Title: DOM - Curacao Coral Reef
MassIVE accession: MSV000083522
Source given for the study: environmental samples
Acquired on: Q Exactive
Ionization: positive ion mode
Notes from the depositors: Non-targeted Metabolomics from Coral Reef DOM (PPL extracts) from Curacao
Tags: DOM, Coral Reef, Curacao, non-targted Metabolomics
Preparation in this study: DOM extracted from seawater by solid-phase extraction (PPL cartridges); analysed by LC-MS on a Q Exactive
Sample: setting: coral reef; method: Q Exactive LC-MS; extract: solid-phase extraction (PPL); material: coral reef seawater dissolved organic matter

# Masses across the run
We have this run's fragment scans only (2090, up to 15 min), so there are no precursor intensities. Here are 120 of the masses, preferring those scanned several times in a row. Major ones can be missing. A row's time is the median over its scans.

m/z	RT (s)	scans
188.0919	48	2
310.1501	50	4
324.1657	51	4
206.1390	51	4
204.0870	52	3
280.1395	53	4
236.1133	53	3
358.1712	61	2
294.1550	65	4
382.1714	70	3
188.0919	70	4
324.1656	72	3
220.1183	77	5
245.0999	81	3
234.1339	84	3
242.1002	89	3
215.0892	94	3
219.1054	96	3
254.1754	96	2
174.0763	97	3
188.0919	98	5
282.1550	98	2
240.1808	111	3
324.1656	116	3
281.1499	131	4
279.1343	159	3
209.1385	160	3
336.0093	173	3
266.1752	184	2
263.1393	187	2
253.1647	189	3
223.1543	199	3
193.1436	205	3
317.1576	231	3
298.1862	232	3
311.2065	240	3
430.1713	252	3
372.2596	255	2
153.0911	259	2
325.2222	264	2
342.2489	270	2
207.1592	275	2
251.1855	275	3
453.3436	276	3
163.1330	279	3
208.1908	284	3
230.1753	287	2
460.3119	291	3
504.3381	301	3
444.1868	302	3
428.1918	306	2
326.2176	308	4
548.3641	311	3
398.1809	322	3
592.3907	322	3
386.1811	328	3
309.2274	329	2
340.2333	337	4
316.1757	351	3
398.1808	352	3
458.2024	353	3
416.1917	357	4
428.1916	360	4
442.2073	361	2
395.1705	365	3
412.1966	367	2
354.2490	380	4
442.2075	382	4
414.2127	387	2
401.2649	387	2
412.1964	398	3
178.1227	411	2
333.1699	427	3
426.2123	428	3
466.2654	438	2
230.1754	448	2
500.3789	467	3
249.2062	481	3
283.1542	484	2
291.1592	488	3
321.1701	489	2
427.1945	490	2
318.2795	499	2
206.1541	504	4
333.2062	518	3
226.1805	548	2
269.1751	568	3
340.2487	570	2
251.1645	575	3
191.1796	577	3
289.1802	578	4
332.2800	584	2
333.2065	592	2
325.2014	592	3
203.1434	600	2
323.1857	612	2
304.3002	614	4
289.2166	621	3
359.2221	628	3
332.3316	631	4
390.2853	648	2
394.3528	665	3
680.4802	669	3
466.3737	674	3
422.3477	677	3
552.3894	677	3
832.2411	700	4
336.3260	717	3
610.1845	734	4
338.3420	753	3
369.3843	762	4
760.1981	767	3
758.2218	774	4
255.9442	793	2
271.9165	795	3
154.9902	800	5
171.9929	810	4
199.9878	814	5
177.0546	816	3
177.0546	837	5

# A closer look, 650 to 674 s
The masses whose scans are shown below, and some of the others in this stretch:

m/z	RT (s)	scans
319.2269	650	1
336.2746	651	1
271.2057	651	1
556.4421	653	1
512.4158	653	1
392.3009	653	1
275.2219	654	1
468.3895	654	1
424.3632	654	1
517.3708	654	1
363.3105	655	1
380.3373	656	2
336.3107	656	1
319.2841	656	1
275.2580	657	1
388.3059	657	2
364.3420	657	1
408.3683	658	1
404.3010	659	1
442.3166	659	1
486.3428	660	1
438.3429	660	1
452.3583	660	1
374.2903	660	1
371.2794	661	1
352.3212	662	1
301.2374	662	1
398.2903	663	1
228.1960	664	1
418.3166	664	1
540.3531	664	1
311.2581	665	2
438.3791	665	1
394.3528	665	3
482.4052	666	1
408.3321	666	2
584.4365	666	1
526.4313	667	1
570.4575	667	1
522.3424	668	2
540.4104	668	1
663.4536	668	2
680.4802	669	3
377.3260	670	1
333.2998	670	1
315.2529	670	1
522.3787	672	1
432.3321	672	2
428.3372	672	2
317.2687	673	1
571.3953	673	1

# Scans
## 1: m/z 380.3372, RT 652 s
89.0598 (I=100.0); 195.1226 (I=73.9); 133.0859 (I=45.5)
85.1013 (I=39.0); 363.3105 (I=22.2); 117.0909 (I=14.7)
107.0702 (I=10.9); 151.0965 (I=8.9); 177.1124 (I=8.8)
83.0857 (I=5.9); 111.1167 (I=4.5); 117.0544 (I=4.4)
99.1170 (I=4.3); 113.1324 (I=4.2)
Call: [M+NH4]+ of C20H42O5; probably 3,6,9,12-Tetraoxatetracosan-1-ol, CCCCCCCCCCCCOCCOCCOCCOCCO or a near isomer.
Peak formulas, by exact mass:
- 363.3105: C20H43O5+ (NH3 lost)
- 195.1226: C8H19O5+
- 151.0965: C6H15O4+
- 117.0909: C6H13O2+
- 117.0544: C5H9O3+
- 113.1324: C8H17+
- 111.1167: C8H15+
- 107.0702: C4H11O3+
- 99.1170: C7H15+
- 85.1013: C6H13+
- 83.0857: C6H11+

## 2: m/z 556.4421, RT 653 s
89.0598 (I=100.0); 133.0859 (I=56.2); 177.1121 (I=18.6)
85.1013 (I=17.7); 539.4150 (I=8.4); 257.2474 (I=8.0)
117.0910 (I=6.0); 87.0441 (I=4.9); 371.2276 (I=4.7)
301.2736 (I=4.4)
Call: Tentatively Octaethylene glycol monododecyl ether, CCCCCCCCCCCCOCCOCCOCCOCCOCCOCCOCCOCCO or a related isomer (C28H58O9, [M+NH4]+). Likely class: Organooxygen compounds.
Peak formulas, by exact mass:
- 539.4150: C28H59O9+ (NH3 lost)
- 371.2276: C16H35O9+
- 301.2736: C18H37O3+
- 257.2474: C16H33O2+
- 177.1121: C8H17O4+
- 133.0859: C6H13O3+
- 117.0910: C6H13O2+
- 89.0598: C4H9O2+
- 87.0441: C4H7O2+
- 85.1013: C6H13+

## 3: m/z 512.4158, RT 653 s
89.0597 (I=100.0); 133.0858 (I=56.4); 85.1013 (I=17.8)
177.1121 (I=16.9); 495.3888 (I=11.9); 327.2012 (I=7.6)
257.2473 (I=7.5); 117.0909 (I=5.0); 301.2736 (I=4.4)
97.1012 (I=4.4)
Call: Tentatively Dodecylheptaglycol, CCCCCCCCCCCCOCCOCCOCCOCCOCCOCCOCCO or a related isomer (C26H54O8, [M+NH4]+).
Peak formulas, by exact mass:
- 495.3888: C26H55O8+ (NH3 lost)
- 327.2012: C14H31O8+
- 257.2473: C16H33O2+
- 177.1121: C8H17O4+
- 133.0858: C6H13O3+
- 117.0909: C6H13O2+
- 97.1012: C7H13+
- 89.0597: C4H9O2+
- 85.1013: C6H13+

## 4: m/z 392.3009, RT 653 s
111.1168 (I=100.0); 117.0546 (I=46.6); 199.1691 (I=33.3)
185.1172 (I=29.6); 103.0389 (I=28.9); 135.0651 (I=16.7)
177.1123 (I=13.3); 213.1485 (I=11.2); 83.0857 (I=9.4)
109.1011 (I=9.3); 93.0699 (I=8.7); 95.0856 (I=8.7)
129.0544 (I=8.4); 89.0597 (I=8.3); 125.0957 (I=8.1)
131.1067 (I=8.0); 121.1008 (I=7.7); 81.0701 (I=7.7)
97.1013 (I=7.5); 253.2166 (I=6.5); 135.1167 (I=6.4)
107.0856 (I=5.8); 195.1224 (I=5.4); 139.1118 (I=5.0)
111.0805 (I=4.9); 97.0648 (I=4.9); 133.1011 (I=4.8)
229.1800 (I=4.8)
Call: C20H42NO6+; most likely C20H38O6 as [M+NH4]+. No structure assigned.
Peak formulas, by exact mass:
- 229.1800: C13H25O3+
- 213.1485: C12H21O3+
- 199.1691: C12H23O2+
- 195.1224: C8H19O5+
- 185.1172: C10H17O3+
- 177.1123: C8H17O4+
- 139.1118: C9H15O+
- 135.1167: C10H15+
- 135.0651: C5H11O4+
- 133.1011: C10H13+
- 131.1067: C7H15O2+
- 129.0544: C6H9O3+
- 125.0957: C8H13O+
- 121.1008: C9H13+
- 117.0546: C5H9O3+
- 111.1168: C8H15+
- 111.0805: C7H11O+
- 109.1011: C8H13+
- 107.0856: C8H11+
- 103.0389: C4H7O3+
- 97.1013: C7H13+
- 97.0648: C6H9O+
- 95.0856: C7H11+
- 93.0699: C7H9+
- 89.0597: C4H9O2+
- 83.0857: C6H11+
- 81.0701: C6H9+

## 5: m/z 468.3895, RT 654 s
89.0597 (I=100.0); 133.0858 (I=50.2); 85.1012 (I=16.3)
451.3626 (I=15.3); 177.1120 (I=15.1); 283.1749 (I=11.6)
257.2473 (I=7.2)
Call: C24H54NO7+; most likely C24H50O7 as [M+NH4]+. No structure assigned. Likely class: Organooxygen compounds.
Peak formulas, by exact mass:
- 451.3626: C24H51O7+ (NH3 lost)
- 283.1749: C12H27O7+
- 257.2473: C16H33O2+
- 85.1012: C6H13+
Structure candidates for C24H50O7 [M+NH4]+, most likely first:
- Hexaethylene glycol monododecyl ether, CCCCCCCCCCCCOCCOCCOCCOCCOCCOCCO (33%)
- CCCCCCCCCCC(C)OCCOCCOCCOCCOCCOCCO (in silico) (5%)
- none of these (62%)

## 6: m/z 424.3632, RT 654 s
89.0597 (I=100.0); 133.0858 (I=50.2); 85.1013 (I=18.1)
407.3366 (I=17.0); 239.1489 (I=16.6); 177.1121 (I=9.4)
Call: [M+NH4]+ of C22H46O6; probably Laureth-5, CCCCCCCCCCCCOCCOCCOCCOCCOCCO or a near isomer.
Peak formulas, by exact mass:
- 407.3366: C22H47O6+ (NH3 lost)
- 239.1489: C10H23O6+
- 85.1013: C6H13+

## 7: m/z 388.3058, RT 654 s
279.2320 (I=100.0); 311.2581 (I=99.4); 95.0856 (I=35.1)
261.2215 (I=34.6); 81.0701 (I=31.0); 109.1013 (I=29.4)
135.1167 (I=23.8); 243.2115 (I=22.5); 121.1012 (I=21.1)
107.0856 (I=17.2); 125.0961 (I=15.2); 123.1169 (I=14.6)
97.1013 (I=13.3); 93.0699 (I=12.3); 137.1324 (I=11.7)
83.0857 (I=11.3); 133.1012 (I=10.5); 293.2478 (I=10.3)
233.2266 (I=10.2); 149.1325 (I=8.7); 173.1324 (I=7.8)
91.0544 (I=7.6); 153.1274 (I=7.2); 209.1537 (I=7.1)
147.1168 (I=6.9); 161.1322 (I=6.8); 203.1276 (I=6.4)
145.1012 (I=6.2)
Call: Tentatively CCCCCCC(CC1OC1CCCCCCCC(=O)OC)OC(C)=O or a related isomer (C21H38O5, [M+NH4]+).
Peak formulas, by exact mass:
- 311.2581: C19H35O3+ (C2H7NO2 lost)
- 293.2478: C19H33O2+
- 279.2320: C18H31O2+
- 261.2215: C18H29O+
- 243.2115: C18H27+
- 209.1537: C13H21O2+
- 203.1276: C10H19O4+
- 173.1324: C13H17+
- 161.1322: C12H17+
- 153.1274: C10H17O+
- 149.1325: C11H17+
- 147.1168: C11H15+
- 145.1012: C11H13+
- 137.1324: C10H17+
- 135.1167: C10H15+
- 133.1012: C10H13+
- 125.0961: C8H13O+
- 123.1169: C9H15+
- 121.1012: C9H13+
- 109.1013: C8H13+
- 107.0856: C8H11+
- 97.1013: C7H13+
- 95.0856: C7H11+
- 93.0699: C7H9+
- 91.0544: C7H7+
- 83.0857: C6H11+
- 81.0701: C6H9+
Structure candidates for C21H38O5 [M+NH4]+, most likely first:
- CCCCCCC(CC1OC1CCCCCCCC(=O)OC)OC(C)=O (16%)
- none of these (84%)

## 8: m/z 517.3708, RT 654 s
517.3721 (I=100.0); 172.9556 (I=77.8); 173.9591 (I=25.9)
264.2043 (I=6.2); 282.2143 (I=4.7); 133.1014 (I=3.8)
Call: Elutes with scan 3, and together they fit one molecule, C26H54O8, as [M+NH4]+ there and [M+Na]+ here. The ion is then C26H54NaO8+.

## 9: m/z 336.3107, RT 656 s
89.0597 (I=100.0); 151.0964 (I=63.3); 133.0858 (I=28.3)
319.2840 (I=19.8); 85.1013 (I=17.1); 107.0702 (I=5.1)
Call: [M+NH4]+ of C18H38O4; probably Triethylene Glycol Monododecyl Ether, CCCCCCCCCCCCOCCOCCOCCO or a near isomer. Likely class: Organooxygen compounds.
Peak formulas, by exact mass:
- 319.2840: C18H39O4+ (NH3 lost)
- 151.0964: C6H15O4+
- 107.0702: C4H11O3+
- 85.1013: C6H13+

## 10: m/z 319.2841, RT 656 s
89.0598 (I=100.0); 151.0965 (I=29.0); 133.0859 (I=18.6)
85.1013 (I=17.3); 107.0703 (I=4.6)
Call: Appears at about the same time as scan 9, and together they fit one molecule, C18H38O4, as [M+NH4]+ there and [M+H]+ here. Triethylene Glycol Monododecyl Ether, C18H38O4, [M+H]+, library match (level 2). SMILES CCCCCCCCCCCCOCCOCCOCCO Chain, branch and double-bond positions are not determined.
Peak formulas, by exact mass:
- 151.0965: C6H15O4+
- 107.0703: C4H11O3+
- 85.1013: C6H13+

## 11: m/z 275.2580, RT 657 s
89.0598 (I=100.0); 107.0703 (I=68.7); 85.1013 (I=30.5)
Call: [M+H]+ of C16H34O3; probably 2-(2-dodecoxyethoxy)ethanol, CCCCCCCCCCCCOCCOCCO or a near isomer. Likely class: Organooxygen compounds.
Peak formulas, by exact mass:
- 107.0703: C4H11O3+
- 85.1013: C6H13+

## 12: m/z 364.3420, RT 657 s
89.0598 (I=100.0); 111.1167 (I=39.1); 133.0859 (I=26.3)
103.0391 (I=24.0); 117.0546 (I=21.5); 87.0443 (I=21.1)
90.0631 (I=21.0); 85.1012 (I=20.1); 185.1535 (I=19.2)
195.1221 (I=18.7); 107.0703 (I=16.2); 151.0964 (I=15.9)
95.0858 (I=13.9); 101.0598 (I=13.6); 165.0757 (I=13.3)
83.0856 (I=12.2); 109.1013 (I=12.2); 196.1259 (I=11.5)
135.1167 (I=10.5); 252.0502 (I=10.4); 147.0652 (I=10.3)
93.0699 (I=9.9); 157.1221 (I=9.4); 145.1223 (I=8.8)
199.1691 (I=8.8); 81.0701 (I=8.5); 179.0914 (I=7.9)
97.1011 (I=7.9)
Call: Fragments with one fitting formula: 157.1221 C9H17O2+, 151.0964 C6H15O4+, 147.0652 C6H11O4+, 145.1223 C8H17O2+, 135.1167 C10H15+, 133.0859 C6H13O3+, 117.0546 C5H9O3+, 111.1167 C8H15+, 109.1013 C8H13+, 107.0703 C4H11O3+, 103.0391 C4H7O3+, 101.0598 C5H9O2+, 97.1011 C7H13+, 95.0858 C7H11+, 93.0699 C7H9+, 89.0598 C4H9O2+, 87.0443 C4H7O2+, 85.1012 C6H13+, 83.0856 C6H11+, 81.0701 C6H9+.

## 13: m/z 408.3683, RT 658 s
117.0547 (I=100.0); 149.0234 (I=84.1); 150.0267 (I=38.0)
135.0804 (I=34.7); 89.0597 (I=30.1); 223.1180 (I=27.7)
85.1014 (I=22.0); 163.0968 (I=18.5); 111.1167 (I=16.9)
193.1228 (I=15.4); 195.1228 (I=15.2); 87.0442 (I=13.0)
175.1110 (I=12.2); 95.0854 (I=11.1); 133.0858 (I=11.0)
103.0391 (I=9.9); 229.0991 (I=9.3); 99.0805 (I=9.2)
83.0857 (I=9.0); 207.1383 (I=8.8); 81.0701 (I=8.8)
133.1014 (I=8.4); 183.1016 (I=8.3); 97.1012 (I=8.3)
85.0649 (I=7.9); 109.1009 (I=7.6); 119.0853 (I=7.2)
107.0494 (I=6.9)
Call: Tentatively 2-[2-[2-(2-tetradecoxyethoxy)ethoxy]ethoxy]ethanol, CCCCCCCCCCCCCCOCCOCCOCCOCCO or a related isomer (C22H46O5, [M+NH4]+). A better scan would help confirm this.
Peak formulas, by exact mass:
- 195.1228: C8H19O5+
- 163.0968: C7H15O4+
- 135.0804: C9H11O+
- 133.1014: C10H13+
- 119.0853: C9H11+
- 117.0547: C5H9O3+
- 111.1167: C8H15+
- 109.1009: C8H13+
- 107.0494: C7H7O+
- 103.0391: C4H7O3+
- 99.0805: C6H11O+
- 97.1012: C7H13+
- 95.0854: C7H11+
- 87.0442: C4H7O2+
- 85.1014: C6H13+
- 85.0649: C5H9O+
- 83.0857: C6H11+
- 81.0701: C6H9+

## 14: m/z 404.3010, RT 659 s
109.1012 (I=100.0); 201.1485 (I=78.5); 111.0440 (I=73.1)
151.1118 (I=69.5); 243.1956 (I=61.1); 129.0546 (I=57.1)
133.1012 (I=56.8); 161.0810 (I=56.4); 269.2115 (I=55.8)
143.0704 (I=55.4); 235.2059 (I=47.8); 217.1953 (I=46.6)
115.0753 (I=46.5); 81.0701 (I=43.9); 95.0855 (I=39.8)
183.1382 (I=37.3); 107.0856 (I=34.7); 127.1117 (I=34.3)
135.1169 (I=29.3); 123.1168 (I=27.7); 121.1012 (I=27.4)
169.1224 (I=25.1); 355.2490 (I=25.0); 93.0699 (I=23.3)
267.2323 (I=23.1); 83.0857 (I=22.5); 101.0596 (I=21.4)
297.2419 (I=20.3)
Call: C21H42NO6+; most likely C21H38O6 as [M+NH4]+. No structure assigned.
Peak formulas, by exact mass:
- 355.2490: C20H35O5+
- 297.2419: C18H33O3+
- 269.2115: C16H29O3+
- 267.2323: C17H31O2+
- 243.1956: C14H27O3+
- 217.1953: C16H25+
- 201.1485: C11H21O3+
- 183.1382: C11H19O2+
- 169.1224: C10H17O2+
- 161.0810: C7H13O4+
- 151.1118: C10H15O+
- 143.0704: C7H11O3+
- 135.1169: C10H15+
- 133.1012: C10H13+
- 129.0546: C6H9O3+
- 127.1117: C8H15O+
- 123.1168: C9H15+
- 121.1012: C9H13+
- 115.0753: C6H11O2+
- 111.0440: C6H7O2+
- 109.1012: C8H13+
- 107.0856: C8H11+
- 101.0596: C5H9O2+
- 95.0855: C7H11+
- 93.0699: C7H9+
- 83.0857: C6H11+
- 81.0701: C6H9+

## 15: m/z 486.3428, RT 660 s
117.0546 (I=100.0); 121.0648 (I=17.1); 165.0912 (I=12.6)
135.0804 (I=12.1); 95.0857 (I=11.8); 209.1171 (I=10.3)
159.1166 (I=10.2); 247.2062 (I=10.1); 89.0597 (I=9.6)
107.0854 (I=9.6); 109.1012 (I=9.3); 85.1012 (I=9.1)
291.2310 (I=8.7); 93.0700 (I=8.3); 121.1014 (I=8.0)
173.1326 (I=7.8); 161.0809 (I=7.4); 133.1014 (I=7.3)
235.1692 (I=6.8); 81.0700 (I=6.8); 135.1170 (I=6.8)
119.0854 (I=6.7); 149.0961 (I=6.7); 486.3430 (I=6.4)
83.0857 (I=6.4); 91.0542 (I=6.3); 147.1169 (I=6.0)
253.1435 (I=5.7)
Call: Tentatively CCCCCCCCCc1ccc(OCCOCCOCCOCCOCC(=O)OC)cc1 or a related isomer (C26H44O7, [M+NH4]+).
Peak formulas, by exact mass:
- 486.3430: C26H48NO7+ precursor
- 291.2310: C19H31O2+
- 253.1435: C14H21O4+
- 247.2062: C17H27O+
- 235.1692: C15H23O2+
- 209.1171: C12H17O3+
- 173.1326: C13H17+
- 165.0912: C10H13O2+
- 161.0809: C7H13O4+
- 159.1166: C12H15+
- 149.0961: C10H13O+
- 147.1169: C11H15+
- 135.1170: C10H15+
- 135.0804: C9H11O+
- 133.1014: C10H13+
- 121.1014: C9H13+
- 121.0648: C8H9O+
- 119.0854: C9H11+
- 117.0546: C5H9O3+
- 109.1012: C8H13+
- 107.0854: C8H11+
- 95.0857: C7H11+
- 93.0700: C7H9+
- 91.0542: C7H7+
- 85.1012: C6H13+
- 83.0857: C6H11+
- 81.0700: C6H9+

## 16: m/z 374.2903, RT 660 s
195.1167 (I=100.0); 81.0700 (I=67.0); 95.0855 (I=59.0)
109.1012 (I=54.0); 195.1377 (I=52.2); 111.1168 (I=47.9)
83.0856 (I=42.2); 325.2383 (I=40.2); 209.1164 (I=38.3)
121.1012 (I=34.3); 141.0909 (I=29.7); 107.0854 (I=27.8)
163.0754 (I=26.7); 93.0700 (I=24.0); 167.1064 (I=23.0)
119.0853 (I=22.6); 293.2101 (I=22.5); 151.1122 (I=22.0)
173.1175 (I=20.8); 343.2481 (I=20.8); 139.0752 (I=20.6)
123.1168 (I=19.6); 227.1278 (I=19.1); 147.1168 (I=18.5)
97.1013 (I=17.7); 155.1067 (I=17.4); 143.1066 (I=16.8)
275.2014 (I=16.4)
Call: Ion formula probably C20H40NO5+.
Peak formulas, by exact mass:
- 343.2481: C19H35O5+ (CH5N lost)
- 325.2383: C19H33O4+
- 293.2101: C18H29O3+
- 275.2014: C18H27O2+
- 195.1377: C12H19O2+
- 195.1167: C15H15+
- 173.1175: C9H17O3+
- 167.1064: C10H15O2+
- 163.0754: C10H11O2+
- 155.1067: C9H15O2+
- 151.1122: C10H15O+
- 147.1168: C11H15+
- 143.1066: C8H15O2+
- 141.0909: C8H13O2+
- 139.0752: C8H11O2+
- 123.1168: C9H15+
- 121.1012: C9H13+
- 119.0853: C9H11+
- 111.1168: C8H15+
- 109.1012: C8H13+
- 107.0854: C8H11+
- 97.1013: C7H13+
- 95.0855: C7H11+
- 93.0700: C7H9+
- 83.0856: C6H11+
- 81.0700: C6H9+

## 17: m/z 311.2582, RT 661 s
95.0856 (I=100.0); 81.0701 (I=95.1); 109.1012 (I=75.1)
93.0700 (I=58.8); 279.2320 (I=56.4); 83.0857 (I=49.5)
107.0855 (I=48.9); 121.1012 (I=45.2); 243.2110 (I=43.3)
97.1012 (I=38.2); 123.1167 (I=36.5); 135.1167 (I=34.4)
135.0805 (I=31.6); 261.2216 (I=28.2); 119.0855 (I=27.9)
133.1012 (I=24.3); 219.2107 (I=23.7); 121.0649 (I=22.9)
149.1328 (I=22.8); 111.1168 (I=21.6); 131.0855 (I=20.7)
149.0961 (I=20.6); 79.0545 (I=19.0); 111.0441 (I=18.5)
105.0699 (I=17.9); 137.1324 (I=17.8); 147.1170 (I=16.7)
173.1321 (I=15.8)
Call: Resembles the [M+H]+ spectrum of FA 20:2 (m/z 309.2788); the precursor differs by +O -CH2. 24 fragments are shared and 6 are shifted. Likely C19H34O3, observed as [M+H]+. The scaffold is a hypothesis.
Peak formulas, by exact mass:
- 149.1328: C11H17+
- 149.0961: C10H13O+
- 147.1170: C11H15+
- 137.1324: C10H17+
- 135.1167: C10H15+
- 135.0805: C9H11O+
- 133.1012: C10H13+
- 123.1167: C9H15+
- 121.1012: C9H13+
- 121.0649: C8H9O+
- 119.0855: C9H11+
- 111.1168: C8H15+
- 111.0441: C6H7O2+
- 109.1012: C8H13+
- 107.0855: C8H11+
- 105.0699: C8H9+
- 97.1012: C7H13+
- 95.0856: C7H11+
- 93.0700: C7H9+
- 83.0857: C6H11+
- 81.0701: C6H9+
- 79.0545: C6H7+

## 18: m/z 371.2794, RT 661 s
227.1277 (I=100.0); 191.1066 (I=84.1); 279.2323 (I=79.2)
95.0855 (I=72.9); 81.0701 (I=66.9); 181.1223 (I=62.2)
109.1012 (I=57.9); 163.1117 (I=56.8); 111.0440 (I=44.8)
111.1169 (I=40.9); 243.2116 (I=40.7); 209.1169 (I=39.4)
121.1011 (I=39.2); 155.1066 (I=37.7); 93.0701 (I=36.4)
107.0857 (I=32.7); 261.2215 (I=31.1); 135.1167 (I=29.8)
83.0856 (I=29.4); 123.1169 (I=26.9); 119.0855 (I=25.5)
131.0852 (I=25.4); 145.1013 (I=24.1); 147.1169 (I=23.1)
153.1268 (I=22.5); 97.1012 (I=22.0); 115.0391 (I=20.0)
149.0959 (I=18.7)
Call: Comes out with scan 7, and the two masses fit one molecule, C21H38O5, as [M+NH4]+ there and [M+H]+ here. So this ion is probably C21H39O5+.
Peak formulas, by exact mass:
- 279.2323: C18H31O2+ (C3H8O3 lost)
- 261.2215: C18H29O+
- 243.2116: C18H27+
- 227.1277: C12H19O4+
- 191.1066: C12H15O2+
- 181.1223: C11H17O2+
- 163.1117: C11H15O+
- 155.1066: C9H15O2+
- 153.1268: C10H17O+
- 149.0959: C10H13O+
- 147.1169: C11H15+
- 145.1013: C11H13+
- 135.1167: C10H15+
- 131.0852: C10H11+
- 123.1169: C9H15+
- 121.1011: C9H13+
- 119.0855: C9H11+
- 115.0391: C5H7O3+
- 111.1169: C8H15+
- 111.0440: C6H7O2+
- 109.1012: C8H13+
- 107.0857: C8H11+
- 97.1012: C7H13+
- 95.0855: C7H11+
- 93.0701: C7H9+
- 83.0856: C6H11+
- 81.0701: C6H9+

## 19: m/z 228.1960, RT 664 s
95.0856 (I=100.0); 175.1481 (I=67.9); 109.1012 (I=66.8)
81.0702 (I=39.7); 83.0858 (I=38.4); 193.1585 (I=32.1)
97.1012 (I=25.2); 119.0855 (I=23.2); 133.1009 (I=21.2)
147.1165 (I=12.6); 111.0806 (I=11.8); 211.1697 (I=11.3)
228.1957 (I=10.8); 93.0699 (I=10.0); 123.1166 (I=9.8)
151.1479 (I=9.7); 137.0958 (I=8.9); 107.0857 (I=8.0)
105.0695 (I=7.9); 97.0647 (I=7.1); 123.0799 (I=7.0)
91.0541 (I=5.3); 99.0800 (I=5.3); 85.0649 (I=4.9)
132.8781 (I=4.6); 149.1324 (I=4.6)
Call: The ion is C13H26NO2+.
Peak formulas, by exact mass:
- 228.1957: C13H26NO2+ precursor
- 211.1697: C13H23O2+ (NH3 lost)
- 193.1585: C13H21O+ (H2O + NH3 lost)
- 175.1481: C13H19+ (2 H2O + NH3 lost)
- 151.1479: C11H19+ (C2H7NO2 lost)
- 149.1324: C11H17+
- 147.1165: C11H15+
- 133.1009: C10H13+
- 123.1166: C9H15+
- 123.0799: C8H11O+
- 119.0855: C9H11+
- 111.0806: C7H11O+
- 109.1012: C8H13+
- 107.0857: C8H11+
- 105.0695: C8H9+
- 99.0800: C6H11O+
- 97.1012: C7H13+
- 97.0647: C6H9O+
- 95.0856: C7H11+
- 93.0699: C7H9+
- 91.0541: C7H7+
- 85.0649: C5H9O+
- 83.0858: C6H11+
- 81.0702: C6H9+

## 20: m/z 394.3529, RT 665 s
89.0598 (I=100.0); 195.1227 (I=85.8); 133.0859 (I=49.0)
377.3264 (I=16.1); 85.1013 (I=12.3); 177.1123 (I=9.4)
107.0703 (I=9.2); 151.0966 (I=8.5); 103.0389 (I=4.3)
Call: C21H48NO5+; most likely C21H44O5 as [M+NH4]+. No structure assigned.
Peak formulas, by exact mass:
- 377.3264: C21H45O5+ (NH3 lost)
- 195.1227: C8H19O5+
- 151.0966: C6H15O4+
- 107.0703: C4H11O3+
- 103.0389: C4H7O3+
- 85.1013: C6H13+
Structure candidates for C21H44O5 [M+NH4]+, most likely first:
- 2-[2-[2-(2-tridecoxyethoxy)ethoxy]ethoxy]ethanol, CCCCCCCCCCCCCOCCOCCOCCOCCO (13%)
- 2-[2-[2-(2-tridecan-7-yloxyethoxy)ethoxy]ethoxy]ethanol, CCCCCCC(CCCCCC)OCCOCCOCCOCCO (6%)
- CCCCCCCCCCCC(C)OCCOCCOCCOCCO (in silico) (4%)
- none of these (77%)

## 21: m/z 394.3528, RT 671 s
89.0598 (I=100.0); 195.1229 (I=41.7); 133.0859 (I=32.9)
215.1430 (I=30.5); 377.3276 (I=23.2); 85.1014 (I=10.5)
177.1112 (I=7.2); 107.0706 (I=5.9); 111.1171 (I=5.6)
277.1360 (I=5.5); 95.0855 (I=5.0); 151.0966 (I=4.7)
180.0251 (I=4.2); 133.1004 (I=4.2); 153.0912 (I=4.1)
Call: C21H48NO5+; most likely C21H44O5 as [M+NH4]+. No structure assigned.
Peak formulas, by exact mass:
- 377.3276: C21H45O5+ (NH3 lost)
- 195.1229: C8H19O5+
- 153.0912: C9H13O2+
- 151.0966: C6H15O4+
- 133.1004: C10H13+
- 111.1171: C8H15+
- 107.0706: C4H11O3+
- 95.0855: C7H11+
- 85.1014: C6H13+
Structure candidates for C21H44O5 [M+NH4]+, most likely first:
- 2-[2-[2-(2-tridecoxyethoxy)ethoxy]ethoxy]ethanol, CCCCCCCCCCCCCOCCOCCOCCOCCO (13%)
- 2-[2-[2-(2-tridecan-7-yloxyethoxy)ethoxy]ethoxy]ethanol, CCCCCCC(CCCCCC)OCCOCCOCCOCCO (6%)
- CCCCCCCCCCCC(C)OCCOCCOCCOCCO (in silico) (4%)
- none of these (77%)

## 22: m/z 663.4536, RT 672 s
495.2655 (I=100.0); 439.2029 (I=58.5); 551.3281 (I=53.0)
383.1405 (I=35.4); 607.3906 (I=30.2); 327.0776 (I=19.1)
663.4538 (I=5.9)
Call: Tris(2,4-di-tert-butylphenyl)phosphate, C42H63O4P, [M+H]+, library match (level 2). SMILES c1(C(C)(C)C)cc(C(C)(C)C)ccc1OP(=O)(Oc1ccc(C(C)(C)C)cc1C(C)(C)C)Oc1ccc(C(C)(C)C)cc1C(C)(C)C.
Peak formulas, by exact mass:
- 663.4538: C42H64O4P+ precursor
- 607.3906: C38H56O4P+ (C4H8 lost)
- 551.3281: C34H48O4P+
- 495.2655: C30H40O4P+
- 439.2029: C26H32O4P+
- 383.1405: C22H24O4P+

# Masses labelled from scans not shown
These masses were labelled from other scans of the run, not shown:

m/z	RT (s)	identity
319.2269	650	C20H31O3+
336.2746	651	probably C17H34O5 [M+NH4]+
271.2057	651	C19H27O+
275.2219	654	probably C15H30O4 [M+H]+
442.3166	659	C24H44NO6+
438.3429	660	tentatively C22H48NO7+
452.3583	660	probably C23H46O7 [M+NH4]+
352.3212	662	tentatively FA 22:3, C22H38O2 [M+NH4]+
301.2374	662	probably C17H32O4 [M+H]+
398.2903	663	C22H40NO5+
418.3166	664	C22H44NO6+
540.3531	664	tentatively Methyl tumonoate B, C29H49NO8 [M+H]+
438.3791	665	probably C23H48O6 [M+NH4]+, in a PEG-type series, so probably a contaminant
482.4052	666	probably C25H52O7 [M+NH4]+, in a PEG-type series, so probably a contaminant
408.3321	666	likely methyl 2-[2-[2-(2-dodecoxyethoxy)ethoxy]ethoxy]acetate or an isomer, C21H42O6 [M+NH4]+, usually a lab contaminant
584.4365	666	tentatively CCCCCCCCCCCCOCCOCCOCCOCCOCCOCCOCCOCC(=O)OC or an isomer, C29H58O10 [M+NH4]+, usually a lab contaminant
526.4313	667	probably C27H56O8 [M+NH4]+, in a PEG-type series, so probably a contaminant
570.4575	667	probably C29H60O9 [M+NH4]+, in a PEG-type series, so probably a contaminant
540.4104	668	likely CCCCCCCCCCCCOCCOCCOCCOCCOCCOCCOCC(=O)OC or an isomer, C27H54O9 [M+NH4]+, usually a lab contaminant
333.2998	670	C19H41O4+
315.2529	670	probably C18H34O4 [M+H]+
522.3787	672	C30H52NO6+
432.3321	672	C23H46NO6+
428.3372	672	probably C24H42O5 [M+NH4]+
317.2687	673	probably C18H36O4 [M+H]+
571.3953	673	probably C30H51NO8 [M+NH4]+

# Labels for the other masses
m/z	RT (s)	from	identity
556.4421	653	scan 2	tentatively Octaethylene glycol monododecyl ether or an isomer, C28H58O9 [M+NH4]+, usually a lab contaminant
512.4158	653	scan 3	tentatively Dodecylheptaglycol or an isomer, C26H54O8 [M+NH4]+, usually a lab contaminant
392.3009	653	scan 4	probably C20H38O6 [M+NH4]+
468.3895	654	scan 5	probably C24H50O7 [M+NH4]+, in a PEG-type series, so probably a contaminant
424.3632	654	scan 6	likely Laureth-5 or an isomer, C22H46O6 [M+NH4]+, usually a lab contaminant
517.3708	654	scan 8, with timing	probably [M+Na]+ of the molecule that gives 512.4158 (tentatively Dodecylheptaglycol or an isomer), usually a lab contaminant
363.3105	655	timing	probably [M+H]+ of the molecule that gives 380.3373 (likely 3,6,9,12-Tetraoxatetracosan-1-ol or an isomer), usually a lab contaminant
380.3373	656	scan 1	likely 3,6,9,12-Tetraoxatetracosan-1-ol or an isomer, C20H42O5 [M+NH4]+, usually a lab contaminant
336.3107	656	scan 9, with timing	probably [M+NH4]+ of the molecule that gives 319.2841 (putatively Triethylene Glycol Monododecyl Ether or an isomer), usually a lab contaminant
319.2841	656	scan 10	putatively Triethylene Glycol Monododecyl Ether or an isomer, C18H38O4 [M+H]+, usually a lab contaminant
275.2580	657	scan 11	likely 2-(2-dodecoxyethoxy)ethanol or an isomer, C16H34O3 [M+H]+, usually a lab contaminant
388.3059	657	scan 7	tentatively CCCCCCC(CC1OC1CCCCCCCC(=O)OC)OC(C)=O or an isomer, C21H38O5 [M+NH4]+
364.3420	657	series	likely a PEG-type polymer or detergent, in a series 44.026 Da apart in neutral mass
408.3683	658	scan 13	tentatively 2-[2-[2-(2-tetradecoxyethoxy)ethoxy]ethoxy]ethanol or an isomer, C22H46O5 [M+NH4]+, usually a lab contaminant
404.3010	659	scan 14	probably C21H38O6 [M+NH4]+
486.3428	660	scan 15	tentatively CCCCCCCCCc1ccc(OCCOCCOCCOCCOCC(=O)OC)cc1 or an isomer, C26H44O7 [M+NH4]+, usually a lab contaminant
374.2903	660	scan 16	tentatively C20H40NO5+
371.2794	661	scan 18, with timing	probably [M+H]+ of the molecule that gives 388.3059 (tentatively CCCCCCC(CC1OC1CCCCCCCC(=O)OC)OC(C)=O or an isomer)
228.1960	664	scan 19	C13H26NO2+
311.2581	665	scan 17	probably C19H34O3 [M+H]+
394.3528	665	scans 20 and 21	probably C21H44O5 [M+NH4]+, in a PEG-type series, so probably a contaminant
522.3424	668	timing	probably [M+H-H2O]+ of the molecule that gives 540.3531 (tentatively Methyl tumonoate B)
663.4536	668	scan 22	putatively Tris(2,4-di-tert-butylphenyl)phosphate, C42H63O4P [M+H]+, usually a lab contaminant
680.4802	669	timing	probably [M+NH4]+ of the molecule that gives 663.4536 (putatively Tris(2,4-di-tert-butylphenyl)phosphate), usually a lab contaminant
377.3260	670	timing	probably [M+H]+ of the molecule that gives 394.3528 (C21H44O5), in a PEG-type series, so probably a contaminant

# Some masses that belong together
- At 653 s, 2 masses probably come from one molecule, tentatively Dodecylheptaglycol or an isomer (C26H54O8), usually a lab contaminant: 512.4158 [M+NH4]+ and 517.3708 [M+Na]+.
- At 656 s, 2 masses probably come from one molecule, likely 3,6,9,12-Tetraoxatetracosan-1-ol or an isomer (C20H42O5), usually a lab contaminant: 380.3373 [M+NH4]+ and 363.3105 [M+H]+.
- At 656 s, 2 masses probably come from one molecule, putatively Triethylene Glycol Monododecyl Ether or an isomer (C18H38O4), usually a lab contaminant: 319.2841 [M+H]+ and 336.3107 [M+NH4]+.
- At 657 s, 2 masses probably come from one molecule, tentatively CCCCCCC(CC1OC1CCCCCCCC(=O)OC)OC(C)=O or an isomer (C21H38O5): 388.3059 [M+NH4]+ and 371.2794 [M+H]+.
- At 664 s, 2 masses probably come from one molecule, tentatively Methyl tumonoate B (C29H49NO8): 540.3531 [M+H]+ and 522.3424 [M+H-H2O]+.
- At 665 s, 2 masses probably come from one molecule, C21H44O5, in a PEG-type series, so probably a contaminant: 394.3528 [M+NH4]+ and 377.3260 [M+H]+.
- At 668 s, 2 masses probably come from one molecule, putatively Tris(2,4-di-tert-butylphenyl)phosphate (C42H63O4P), usually a lab contaminant: 663.4536 [M+H]+ and 680.4802 [M+NH4]+.